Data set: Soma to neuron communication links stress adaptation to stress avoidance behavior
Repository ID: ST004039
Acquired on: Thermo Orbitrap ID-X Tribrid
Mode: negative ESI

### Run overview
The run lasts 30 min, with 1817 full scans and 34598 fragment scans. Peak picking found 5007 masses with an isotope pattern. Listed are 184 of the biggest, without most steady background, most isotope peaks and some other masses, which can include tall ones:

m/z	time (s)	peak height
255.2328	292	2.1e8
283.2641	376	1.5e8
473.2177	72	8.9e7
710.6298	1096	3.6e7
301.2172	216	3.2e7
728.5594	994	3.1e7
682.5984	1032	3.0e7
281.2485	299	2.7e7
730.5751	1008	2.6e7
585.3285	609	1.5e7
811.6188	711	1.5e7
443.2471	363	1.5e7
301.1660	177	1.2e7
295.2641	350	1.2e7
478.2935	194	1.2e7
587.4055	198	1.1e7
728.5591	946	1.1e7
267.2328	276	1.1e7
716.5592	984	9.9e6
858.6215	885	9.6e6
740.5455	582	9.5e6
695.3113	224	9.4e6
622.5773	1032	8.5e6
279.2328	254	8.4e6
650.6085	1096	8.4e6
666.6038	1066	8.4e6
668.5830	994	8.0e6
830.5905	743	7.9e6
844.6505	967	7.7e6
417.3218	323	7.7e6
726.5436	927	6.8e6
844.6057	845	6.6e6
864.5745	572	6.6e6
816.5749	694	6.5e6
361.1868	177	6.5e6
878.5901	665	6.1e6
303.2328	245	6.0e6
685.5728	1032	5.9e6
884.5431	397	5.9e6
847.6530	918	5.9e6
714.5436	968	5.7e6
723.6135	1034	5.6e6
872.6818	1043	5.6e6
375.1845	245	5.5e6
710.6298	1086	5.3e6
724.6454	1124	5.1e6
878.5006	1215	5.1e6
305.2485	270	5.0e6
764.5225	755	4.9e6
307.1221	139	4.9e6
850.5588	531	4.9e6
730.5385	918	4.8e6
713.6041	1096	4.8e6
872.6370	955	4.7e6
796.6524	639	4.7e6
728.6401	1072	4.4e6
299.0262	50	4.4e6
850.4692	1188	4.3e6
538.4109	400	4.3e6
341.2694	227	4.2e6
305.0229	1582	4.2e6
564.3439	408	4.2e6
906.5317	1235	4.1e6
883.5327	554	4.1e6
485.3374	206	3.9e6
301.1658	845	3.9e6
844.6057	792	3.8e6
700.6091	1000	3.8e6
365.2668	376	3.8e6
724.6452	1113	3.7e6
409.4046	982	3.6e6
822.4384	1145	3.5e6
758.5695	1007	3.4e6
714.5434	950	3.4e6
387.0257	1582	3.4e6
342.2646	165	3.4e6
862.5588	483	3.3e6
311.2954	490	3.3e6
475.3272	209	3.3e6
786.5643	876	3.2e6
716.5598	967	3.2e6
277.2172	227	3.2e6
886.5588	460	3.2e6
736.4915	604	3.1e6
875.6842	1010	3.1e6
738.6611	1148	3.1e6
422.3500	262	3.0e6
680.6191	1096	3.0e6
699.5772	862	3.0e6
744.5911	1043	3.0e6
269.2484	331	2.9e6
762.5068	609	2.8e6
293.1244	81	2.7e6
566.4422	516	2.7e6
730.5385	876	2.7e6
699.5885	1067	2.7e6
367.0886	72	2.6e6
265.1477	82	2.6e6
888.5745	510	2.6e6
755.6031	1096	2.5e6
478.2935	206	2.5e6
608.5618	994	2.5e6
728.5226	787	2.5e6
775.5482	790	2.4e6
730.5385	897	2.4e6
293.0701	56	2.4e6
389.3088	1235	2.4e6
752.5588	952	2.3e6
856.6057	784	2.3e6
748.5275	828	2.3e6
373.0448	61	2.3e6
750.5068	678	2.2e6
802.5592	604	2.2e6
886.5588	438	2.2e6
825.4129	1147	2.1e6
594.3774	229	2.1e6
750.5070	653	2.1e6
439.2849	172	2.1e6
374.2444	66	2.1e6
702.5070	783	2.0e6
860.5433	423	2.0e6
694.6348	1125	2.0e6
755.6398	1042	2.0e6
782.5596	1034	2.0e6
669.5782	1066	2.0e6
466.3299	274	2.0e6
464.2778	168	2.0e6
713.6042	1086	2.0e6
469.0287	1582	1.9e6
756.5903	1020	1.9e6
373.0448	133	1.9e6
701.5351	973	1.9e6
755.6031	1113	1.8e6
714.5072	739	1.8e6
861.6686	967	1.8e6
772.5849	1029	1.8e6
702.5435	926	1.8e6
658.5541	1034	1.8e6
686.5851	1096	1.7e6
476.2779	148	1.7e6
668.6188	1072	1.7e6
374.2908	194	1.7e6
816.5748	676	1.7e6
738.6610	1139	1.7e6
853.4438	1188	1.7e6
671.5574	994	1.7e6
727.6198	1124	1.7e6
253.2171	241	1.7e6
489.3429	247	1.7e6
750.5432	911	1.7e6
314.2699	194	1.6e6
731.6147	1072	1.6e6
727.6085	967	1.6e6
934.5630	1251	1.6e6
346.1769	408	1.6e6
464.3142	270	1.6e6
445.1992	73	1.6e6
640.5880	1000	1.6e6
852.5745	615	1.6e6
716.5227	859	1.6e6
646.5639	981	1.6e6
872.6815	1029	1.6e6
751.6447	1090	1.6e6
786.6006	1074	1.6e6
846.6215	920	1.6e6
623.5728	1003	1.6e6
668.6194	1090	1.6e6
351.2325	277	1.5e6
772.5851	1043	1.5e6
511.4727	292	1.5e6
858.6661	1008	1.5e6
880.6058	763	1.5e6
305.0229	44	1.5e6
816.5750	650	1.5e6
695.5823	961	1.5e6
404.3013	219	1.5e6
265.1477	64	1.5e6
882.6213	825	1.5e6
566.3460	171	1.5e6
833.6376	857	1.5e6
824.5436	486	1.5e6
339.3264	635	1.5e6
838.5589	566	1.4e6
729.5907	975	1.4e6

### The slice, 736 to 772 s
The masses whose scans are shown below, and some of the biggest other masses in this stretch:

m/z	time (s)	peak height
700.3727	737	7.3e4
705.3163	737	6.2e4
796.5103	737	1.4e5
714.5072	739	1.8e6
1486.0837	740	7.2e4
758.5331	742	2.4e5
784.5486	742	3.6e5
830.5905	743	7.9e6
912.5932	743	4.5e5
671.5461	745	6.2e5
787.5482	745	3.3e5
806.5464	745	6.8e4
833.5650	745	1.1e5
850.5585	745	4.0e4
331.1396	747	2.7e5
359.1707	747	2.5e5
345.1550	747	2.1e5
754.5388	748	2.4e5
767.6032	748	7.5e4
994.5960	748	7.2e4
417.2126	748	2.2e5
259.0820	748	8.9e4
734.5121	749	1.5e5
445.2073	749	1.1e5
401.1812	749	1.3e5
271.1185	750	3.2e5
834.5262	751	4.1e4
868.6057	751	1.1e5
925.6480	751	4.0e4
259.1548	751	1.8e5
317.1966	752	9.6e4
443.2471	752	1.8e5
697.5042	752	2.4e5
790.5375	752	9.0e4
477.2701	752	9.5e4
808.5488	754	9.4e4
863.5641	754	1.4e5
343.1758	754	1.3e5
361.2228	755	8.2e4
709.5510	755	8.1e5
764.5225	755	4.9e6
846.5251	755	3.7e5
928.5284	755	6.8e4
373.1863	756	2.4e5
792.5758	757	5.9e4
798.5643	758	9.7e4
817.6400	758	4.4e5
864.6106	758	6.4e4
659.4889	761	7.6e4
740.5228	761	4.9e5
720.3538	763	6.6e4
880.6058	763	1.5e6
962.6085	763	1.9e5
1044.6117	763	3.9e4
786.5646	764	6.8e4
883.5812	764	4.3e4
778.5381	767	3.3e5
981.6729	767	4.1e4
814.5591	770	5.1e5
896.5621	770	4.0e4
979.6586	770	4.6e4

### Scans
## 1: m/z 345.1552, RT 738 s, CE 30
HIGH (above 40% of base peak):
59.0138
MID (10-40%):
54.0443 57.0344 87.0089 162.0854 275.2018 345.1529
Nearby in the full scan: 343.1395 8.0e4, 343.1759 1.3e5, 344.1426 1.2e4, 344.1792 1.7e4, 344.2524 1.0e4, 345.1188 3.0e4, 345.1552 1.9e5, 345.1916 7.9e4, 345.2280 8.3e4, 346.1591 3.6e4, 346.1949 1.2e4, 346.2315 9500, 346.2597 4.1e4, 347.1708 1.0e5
The ion is C16H25O8-.
Annotated peaks: 57.0344: C3H5O-; 59.0138: C2H3O2-; 87.0089: C3H3O3-; 345.1529: precursor

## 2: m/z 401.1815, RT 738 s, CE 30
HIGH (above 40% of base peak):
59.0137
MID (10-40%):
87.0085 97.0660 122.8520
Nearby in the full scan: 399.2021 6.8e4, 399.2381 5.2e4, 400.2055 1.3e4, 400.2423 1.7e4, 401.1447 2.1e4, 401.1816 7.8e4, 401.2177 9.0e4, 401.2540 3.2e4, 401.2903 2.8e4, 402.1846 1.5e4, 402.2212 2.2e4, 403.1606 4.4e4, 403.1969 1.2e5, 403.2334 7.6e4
The ion is C19H29O9-.
Annotated peaks: 59.0137: C2H3O2-; 87.0085: C3H3O3-; 97.0660: C6H9O-

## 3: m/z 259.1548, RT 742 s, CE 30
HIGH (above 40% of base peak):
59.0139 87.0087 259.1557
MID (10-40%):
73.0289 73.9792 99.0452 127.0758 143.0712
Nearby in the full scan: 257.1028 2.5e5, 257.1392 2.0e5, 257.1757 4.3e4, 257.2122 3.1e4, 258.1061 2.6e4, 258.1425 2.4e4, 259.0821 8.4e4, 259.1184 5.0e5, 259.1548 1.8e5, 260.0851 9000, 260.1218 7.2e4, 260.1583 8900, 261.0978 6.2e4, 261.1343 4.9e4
The ion is C13H23O5-.
Annotated peaks: 59.0139: C2H3O2-; 73.0289: C3H5O2-; 87.0087: C3H3O3-; 99.0452: C5H7O2-; 127.0758: C7H11O2-; 143.0712: C7H11O3-; 259.1557: precursor

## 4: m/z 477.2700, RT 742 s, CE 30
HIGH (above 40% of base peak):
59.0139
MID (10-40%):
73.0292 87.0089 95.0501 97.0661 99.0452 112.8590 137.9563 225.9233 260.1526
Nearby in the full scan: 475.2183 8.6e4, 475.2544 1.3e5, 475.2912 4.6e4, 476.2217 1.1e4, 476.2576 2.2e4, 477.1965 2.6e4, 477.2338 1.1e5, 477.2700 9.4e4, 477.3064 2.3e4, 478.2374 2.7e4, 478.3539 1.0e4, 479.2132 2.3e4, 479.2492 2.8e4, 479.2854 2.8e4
The ion is C23H41O10-. This ion alone may not settle the call.
Annotated peaks: 59.0139: C2H3O2-; 73.0292: C3H5O2-; 87.0089: C3H3O3-; 95.0501: C6H7O-; 97.0661: C6H9O-; 99.0452: C5H7O2-

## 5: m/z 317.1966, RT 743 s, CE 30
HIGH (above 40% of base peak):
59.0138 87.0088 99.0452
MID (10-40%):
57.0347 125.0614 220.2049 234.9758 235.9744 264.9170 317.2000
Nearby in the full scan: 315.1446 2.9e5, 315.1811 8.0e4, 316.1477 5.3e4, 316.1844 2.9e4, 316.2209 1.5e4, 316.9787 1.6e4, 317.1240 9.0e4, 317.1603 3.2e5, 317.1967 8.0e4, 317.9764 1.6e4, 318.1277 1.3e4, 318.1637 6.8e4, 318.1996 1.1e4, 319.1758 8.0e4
The ion is C16H29O6-.
Annotated peaks: 57.0347: C3H5O-; 59.0138: C2H3O2-; 87.0088: C3H3O3-; 99.0452: C5H7O2-; 125.0614: C7H9O2-; 317.2000: precursor

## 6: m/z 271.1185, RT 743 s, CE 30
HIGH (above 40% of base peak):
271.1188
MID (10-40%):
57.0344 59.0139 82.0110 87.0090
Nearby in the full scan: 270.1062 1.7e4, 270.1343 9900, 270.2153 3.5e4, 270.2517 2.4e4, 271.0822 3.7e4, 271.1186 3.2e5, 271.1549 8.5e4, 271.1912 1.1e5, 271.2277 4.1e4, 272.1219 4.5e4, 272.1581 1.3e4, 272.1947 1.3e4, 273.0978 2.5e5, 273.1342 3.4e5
The ion is C13H19O6-.
Annotated peaks: 57.0344: C3H5O-; 59.0139: C2H3O2-; 87.0090: C3H3O3-; 271.1188: precursor

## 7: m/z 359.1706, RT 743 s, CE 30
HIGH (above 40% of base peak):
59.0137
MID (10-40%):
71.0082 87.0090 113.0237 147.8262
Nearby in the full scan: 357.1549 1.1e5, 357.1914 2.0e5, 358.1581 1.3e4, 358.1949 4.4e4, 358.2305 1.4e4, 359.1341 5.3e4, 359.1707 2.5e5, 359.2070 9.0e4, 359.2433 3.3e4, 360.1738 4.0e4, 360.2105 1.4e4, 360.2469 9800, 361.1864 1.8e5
The ion is C17H27O8-.
Annotated peaks: 59.0137: C2H3O2-; 87.0090: C3H3O3-; 113.0237: C5H5O3-

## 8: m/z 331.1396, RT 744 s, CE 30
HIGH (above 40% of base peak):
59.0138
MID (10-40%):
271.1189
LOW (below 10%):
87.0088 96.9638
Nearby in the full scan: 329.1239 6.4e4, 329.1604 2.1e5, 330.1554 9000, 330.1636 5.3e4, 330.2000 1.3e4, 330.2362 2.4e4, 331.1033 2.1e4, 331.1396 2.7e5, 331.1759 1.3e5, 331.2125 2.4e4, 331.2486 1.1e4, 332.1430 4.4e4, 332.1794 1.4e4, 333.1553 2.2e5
The ion is C15H23O8-.
Annotated peaks: 59.0138: C2H3O2-; 87.0088: C3H3O3-; 271.1189: C13H19O6- (C2H4O2 lost)

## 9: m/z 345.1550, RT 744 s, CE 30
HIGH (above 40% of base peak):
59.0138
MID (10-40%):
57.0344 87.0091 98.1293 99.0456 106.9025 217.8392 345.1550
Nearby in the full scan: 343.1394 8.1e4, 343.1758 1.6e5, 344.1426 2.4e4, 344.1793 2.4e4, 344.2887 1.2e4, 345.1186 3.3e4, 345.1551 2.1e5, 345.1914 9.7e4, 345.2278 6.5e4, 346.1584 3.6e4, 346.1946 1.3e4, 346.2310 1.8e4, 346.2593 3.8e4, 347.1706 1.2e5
The ion is C16H25O8-.
Annotated peaks: 57.0344: C3H5O-; 59.0138: C2H3O2-; 87.0091: C3H3O3-; 99.0456: C5H7O2-; 345.1550: precursor

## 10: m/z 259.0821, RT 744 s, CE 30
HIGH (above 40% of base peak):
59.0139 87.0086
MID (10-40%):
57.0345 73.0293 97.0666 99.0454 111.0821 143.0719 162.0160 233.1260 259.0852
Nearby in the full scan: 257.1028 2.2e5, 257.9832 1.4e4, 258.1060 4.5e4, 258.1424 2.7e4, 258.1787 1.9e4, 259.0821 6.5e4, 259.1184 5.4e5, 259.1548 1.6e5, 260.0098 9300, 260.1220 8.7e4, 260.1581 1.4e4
The ion is C11H15O7-.
Annotated peaks: 57.0345: C3H5O-; 59.0139: C2H3O2-; 73.0293: C3H5O2-; 87.0086: C3H3O3-; 97.0666: C6H9O-; 99.0454: C5H7O2-; 111.0821: C7H11O-; 143.0719: C7H11O3-; 259.0852: precursor

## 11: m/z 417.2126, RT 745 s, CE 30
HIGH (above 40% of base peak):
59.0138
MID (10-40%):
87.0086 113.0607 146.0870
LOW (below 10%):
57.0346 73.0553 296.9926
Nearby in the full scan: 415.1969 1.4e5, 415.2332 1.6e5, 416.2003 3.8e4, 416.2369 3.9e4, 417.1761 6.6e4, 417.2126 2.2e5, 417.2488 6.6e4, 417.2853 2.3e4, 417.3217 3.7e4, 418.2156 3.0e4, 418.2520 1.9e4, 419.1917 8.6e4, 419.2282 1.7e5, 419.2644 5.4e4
The ion is C20H33O9-.
Annotated peaks: 57.0346: C3H5O-; 59.0138: C2H3O2-; 87.0086: C3H3O3-; 113.0607: C6H9O2-

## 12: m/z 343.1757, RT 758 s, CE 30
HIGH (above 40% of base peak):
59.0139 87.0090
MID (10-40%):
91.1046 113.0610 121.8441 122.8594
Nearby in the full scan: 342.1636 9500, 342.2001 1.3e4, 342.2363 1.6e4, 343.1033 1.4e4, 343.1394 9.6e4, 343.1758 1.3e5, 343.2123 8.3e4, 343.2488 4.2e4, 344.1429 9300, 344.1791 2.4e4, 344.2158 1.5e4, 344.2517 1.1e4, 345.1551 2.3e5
The ion is C17H27O7-.
Annotated peaks: 59.0139: C2H3O2-; 87.0090: C3H3O3-; 113.0610: C6H9O2-

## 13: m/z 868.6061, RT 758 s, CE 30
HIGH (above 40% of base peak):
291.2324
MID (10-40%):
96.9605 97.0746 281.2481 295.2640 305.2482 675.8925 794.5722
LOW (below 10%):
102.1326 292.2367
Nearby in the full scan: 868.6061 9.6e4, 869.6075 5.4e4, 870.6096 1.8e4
Fragments are those of a phosphatidylcholine. Mass fits PC 19:1_19:3, C46H84NO8P, as [M+CH3COO]-. Double-bond positions are not determined.
Annotated peaks: 281.2481: C18H33O2-; 291.2324: C19H31O2-; 295.2640: C19H35O2-; 305.2482: C20H33O2-; 794.5722: C45H81NO8P- (C3H6O2 lost)

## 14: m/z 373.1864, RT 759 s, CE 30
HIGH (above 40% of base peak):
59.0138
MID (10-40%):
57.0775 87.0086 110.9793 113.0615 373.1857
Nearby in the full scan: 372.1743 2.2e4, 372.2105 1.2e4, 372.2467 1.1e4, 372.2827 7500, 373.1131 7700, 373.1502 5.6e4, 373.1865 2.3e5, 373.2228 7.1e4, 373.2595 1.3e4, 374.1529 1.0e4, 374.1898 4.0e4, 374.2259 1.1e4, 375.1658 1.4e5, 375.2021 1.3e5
The ion is C18H29O8-.
Annotated peaks: 59.0138: C2H3O2-; 87.0086: C3H3O3-; 113.0615: C6H9O2-; 373.1857: precursor

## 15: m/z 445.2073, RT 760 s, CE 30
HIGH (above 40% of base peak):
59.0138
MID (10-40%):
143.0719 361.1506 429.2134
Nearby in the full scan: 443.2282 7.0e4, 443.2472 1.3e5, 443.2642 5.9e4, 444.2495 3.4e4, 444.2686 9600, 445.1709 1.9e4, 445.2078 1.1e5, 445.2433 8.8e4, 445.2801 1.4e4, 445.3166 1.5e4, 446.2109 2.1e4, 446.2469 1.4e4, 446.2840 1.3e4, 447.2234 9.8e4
The ion is C21H33O10-.
Annotated peaks: 59.0138: C2H3O2-; 143.0719: C7H11O3-; 361.1506: C16H25O9- (C5H8O lost)

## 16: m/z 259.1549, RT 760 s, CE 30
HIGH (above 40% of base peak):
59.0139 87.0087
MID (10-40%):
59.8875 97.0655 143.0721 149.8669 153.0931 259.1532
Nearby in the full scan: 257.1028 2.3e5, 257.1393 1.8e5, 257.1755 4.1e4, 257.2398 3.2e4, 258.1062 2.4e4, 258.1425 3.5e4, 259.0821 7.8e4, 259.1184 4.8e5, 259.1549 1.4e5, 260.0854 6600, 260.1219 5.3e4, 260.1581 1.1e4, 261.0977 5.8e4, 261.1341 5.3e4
The ion is C13H23O5-.
Annotated peaks: 59.0139: C2H3O2-; 87.0087: C3H3O3-; 97.0655: C6H9O-; 143.0721: C7H11O3-; 153.0931: C9H13O2-; 259.1532: precursor

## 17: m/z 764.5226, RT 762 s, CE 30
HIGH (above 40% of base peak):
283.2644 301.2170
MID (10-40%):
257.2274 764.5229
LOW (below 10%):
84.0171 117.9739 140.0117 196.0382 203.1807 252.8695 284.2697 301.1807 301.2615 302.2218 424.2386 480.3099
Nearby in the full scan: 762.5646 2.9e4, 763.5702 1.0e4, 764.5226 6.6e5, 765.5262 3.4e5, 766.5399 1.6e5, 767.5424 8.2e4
The fragments point to phosphatidylethanolamine: PE 18:0_20:5, C43H76NO8P, [M-H]-.
Annotated peaks: 140.0117: C2H7NO4P-; 196.0382: C5H11NO5P-; 257.2274: C19H29-; 283.2644: C18H35O2-; 301.2170: C20H29O2-; 480.3099: C23H47NO7P-; 764.5229: precursor

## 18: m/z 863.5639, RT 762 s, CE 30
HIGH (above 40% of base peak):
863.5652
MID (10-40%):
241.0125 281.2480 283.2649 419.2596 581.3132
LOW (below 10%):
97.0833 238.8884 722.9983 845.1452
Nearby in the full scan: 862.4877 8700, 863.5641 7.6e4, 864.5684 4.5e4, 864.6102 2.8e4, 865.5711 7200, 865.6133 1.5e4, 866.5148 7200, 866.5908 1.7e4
Level 3: PI 18:0_18:1 | C45H85O13P | [M-H]-.
Annotated peaks: 241.0125: C6H10O8P-; 281.2480: C18H33O2-; 283.2649: C18H35O2-; 419.2596: C28H35O3-; 863.5652: precursor

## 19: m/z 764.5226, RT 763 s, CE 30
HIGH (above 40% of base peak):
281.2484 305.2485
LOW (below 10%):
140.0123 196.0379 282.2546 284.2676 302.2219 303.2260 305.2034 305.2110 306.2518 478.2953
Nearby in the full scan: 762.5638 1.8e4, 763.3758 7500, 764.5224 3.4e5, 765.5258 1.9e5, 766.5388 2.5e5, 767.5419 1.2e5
C43H75NO8P-; most likely C43H76NO8P as [M-H]-. No structure assigned.
Annotated peaks: 140.0123: C2H7NO4P-; 281.2484: C18H33O2-; 305.2485: C20H33O2-; 478.2953: C23H45NO7P-

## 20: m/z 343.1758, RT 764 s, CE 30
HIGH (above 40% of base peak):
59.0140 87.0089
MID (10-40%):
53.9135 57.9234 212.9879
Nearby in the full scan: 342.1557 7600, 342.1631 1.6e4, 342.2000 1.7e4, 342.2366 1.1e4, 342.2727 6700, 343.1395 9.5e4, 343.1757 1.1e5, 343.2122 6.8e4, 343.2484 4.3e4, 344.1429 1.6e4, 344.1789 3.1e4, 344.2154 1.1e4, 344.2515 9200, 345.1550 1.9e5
The ion is C17H27O7-.
Annotated peaks: 59.0140: C2H3O2-; 87.0089: C3H3O3-

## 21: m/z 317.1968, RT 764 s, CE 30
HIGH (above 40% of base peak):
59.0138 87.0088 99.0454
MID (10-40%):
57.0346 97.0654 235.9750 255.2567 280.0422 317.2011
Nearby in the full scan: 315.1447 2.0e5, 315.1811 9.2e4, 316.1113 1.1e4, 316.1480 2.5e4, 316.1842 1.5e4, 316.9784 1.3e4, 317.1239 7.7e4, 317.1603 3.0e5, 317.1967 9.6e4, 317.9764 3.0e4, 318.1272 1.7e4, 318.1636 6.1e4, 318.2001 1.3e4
The ion is C16H29O6-.
Annotated peaks: 57.0346: C3H5O-; 59.0138: C2H3O2-; 87.0088: C3H3O3-; 97.0654: C6H9O-; 99.0454: C5H7O2-

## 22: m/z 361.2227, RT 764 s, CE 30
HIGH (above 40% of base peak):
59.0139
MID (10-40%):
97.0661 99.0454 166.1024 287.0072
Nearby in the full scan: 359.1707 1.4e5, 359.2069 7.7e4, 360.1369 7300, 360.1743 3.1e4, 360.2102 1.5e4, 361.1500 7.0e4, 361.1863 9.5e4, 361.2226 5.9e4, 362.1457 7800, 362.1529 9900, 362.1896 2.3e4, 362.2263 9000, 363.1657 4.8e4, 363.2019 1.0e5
The ion is C18H33O7-.
Annotated peaks: 59.0139: C2H3O2-; 97.0661: C6H9O-; 99.0454: C5H7O2-

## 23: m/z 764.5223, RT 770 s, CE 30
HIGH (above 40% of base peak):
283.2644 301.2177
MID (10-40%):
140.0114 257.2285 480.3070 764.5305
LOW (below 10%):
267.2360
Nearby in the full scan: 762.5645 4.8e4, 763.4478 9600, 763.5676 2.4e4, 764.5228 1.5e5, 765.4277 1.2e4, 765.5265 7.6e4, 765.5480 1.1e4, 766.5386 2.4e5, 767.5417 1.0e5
phosphatidylethanolamine; PE 18:0_20:5; C43H76NO8P; [M-H]-.
Annotated peaks: 140.0114: C2H7NO4P-; 283.2644: C18H35O2-; 301.2177: C20H29O2-; 764.5305: precursor

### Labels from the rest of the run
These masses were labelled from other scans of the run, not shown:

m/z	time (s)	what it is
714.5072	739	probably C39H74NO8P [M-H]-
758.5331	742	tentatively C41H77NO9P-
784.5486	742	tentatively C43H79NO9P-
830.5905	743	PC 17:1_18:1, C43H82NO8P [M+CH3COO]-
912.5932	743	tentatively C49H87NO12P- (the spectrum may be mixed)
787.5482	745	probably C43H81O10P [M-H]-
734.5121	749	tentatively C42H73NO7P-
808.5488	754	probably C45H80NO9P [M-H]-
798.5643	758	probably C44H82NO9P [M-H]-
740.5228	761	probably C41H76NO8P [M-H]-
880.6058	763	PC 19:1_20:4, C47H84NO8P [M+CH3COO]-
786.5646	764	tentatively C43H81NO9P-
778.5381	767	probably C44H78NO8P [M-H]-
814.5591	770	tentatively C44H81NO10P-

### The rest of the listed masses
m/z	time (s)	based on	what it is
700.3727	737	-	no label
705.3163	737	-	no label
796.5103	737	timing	probably [M-H+CH3COONa]- of the molecule that gives 714.5072 (C39H74NO8P)
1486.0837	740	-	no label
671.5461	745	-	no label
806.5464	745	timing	probably [M+Cl]- of the molecule that gives 830.5905 (PC 17:1_18:1)
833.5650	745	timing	probably [M+NO3]- of the molecule that gives 830.5905 (PC 17:1_18:1)
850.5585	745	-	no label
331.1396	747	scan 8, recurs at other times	C15H23O8- (perhaps background, or a peak's tail)
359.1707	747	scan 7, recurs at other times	C17H27O8- (perhaps background, or a peak's tail)
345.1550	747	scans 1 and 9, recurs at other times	C16H25O8- (perhaps background, or a peak's tail)
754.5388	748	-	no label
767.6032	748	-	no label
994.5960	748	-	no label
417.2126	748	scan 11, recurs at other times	C20H33O9- (perhaps background, or a peak's tail)
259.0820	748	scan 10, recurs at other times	C11H15O7- (perhaps background, or a peak's tail)
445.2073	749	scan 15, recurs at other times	C21H33O10- (perhaps background, or a peak's tail)
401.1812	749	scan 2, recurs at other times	C19H29O9- (perhaps background, or a peak's tail)
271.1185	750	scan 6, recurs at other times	C13H19O6- (perhaps background, or a peak's tail)
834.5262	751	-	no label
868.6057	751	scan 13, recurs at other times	PC 19:1_19:3, C46H84NO8P [M+CH3COO]- (perhaps background, or a peak's tail)
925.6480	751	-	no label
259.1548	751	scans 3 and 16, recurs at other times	C13H23O5- (perhaps background, or a peak's tail)
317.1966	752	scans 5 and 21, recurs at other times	C16H29O6- (perhaps background, or a peak's tail)
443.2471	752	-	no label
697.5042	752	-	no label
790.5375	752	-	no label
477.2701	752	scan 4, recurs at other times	probably C23H41O10- (perhaps background, or a peak's tail)
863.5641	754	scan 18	PI 18:0_18:1, C45H85O13P [M-H]-
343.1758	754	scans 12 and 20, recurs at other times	C17H27O7- (perhaps background, or a peak's tail)
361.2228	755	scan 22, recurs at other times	C18H33O7- (perhaps background, or a peak's tail)
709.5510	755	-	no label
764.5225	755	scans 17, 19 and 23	PE 18:0_20:5, C43H76NO8P [M-H]-
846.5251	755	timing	probably [M-H+CH3COONa]- of the molecule that gives 764.5225 (PE 18:0_20:5)
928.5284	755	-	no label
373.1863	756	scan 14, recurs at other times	C18H29O8- (perhaps background, or a peak's tail)
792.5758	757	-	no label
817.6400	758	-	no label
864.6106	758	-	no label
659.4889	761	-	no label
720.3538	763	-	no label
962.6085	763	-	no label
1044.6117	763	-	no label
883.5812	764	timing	probably [M+NO3]- of the molecule that gives 880.6058 (PC 19:1_20:4)
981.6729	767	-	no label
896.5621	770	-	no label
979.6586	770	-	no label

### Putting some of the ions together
- At 739 s, 2 masses probably come from one molecule, C39H74NO8P: 714.5072 [M-H]- and 796.5103 [M-H+CH3COONa]-.
- At 743 s, 3 masses probably come from one molecule, PC 17:1_18:1 (C43H82NO8P): 830.5905 [M+CH3COO]-, 806.5464 [M+Cl]- and 833.5650 [M+NO3]-.
- At 755 s, 2 masses probably come from one molecule, PE 18:0_20:5 (C43H76NO8P): 764.5225 [M-H]- and 846.5251 [M-H+CH3COONa]-.
- At 763 s, 2 masses probably come from one molecule, PC 19:1_20:4 (C47H84NO8P): 880.6058 [M+CH3COO]- and 883.5812 [M+NO3]-.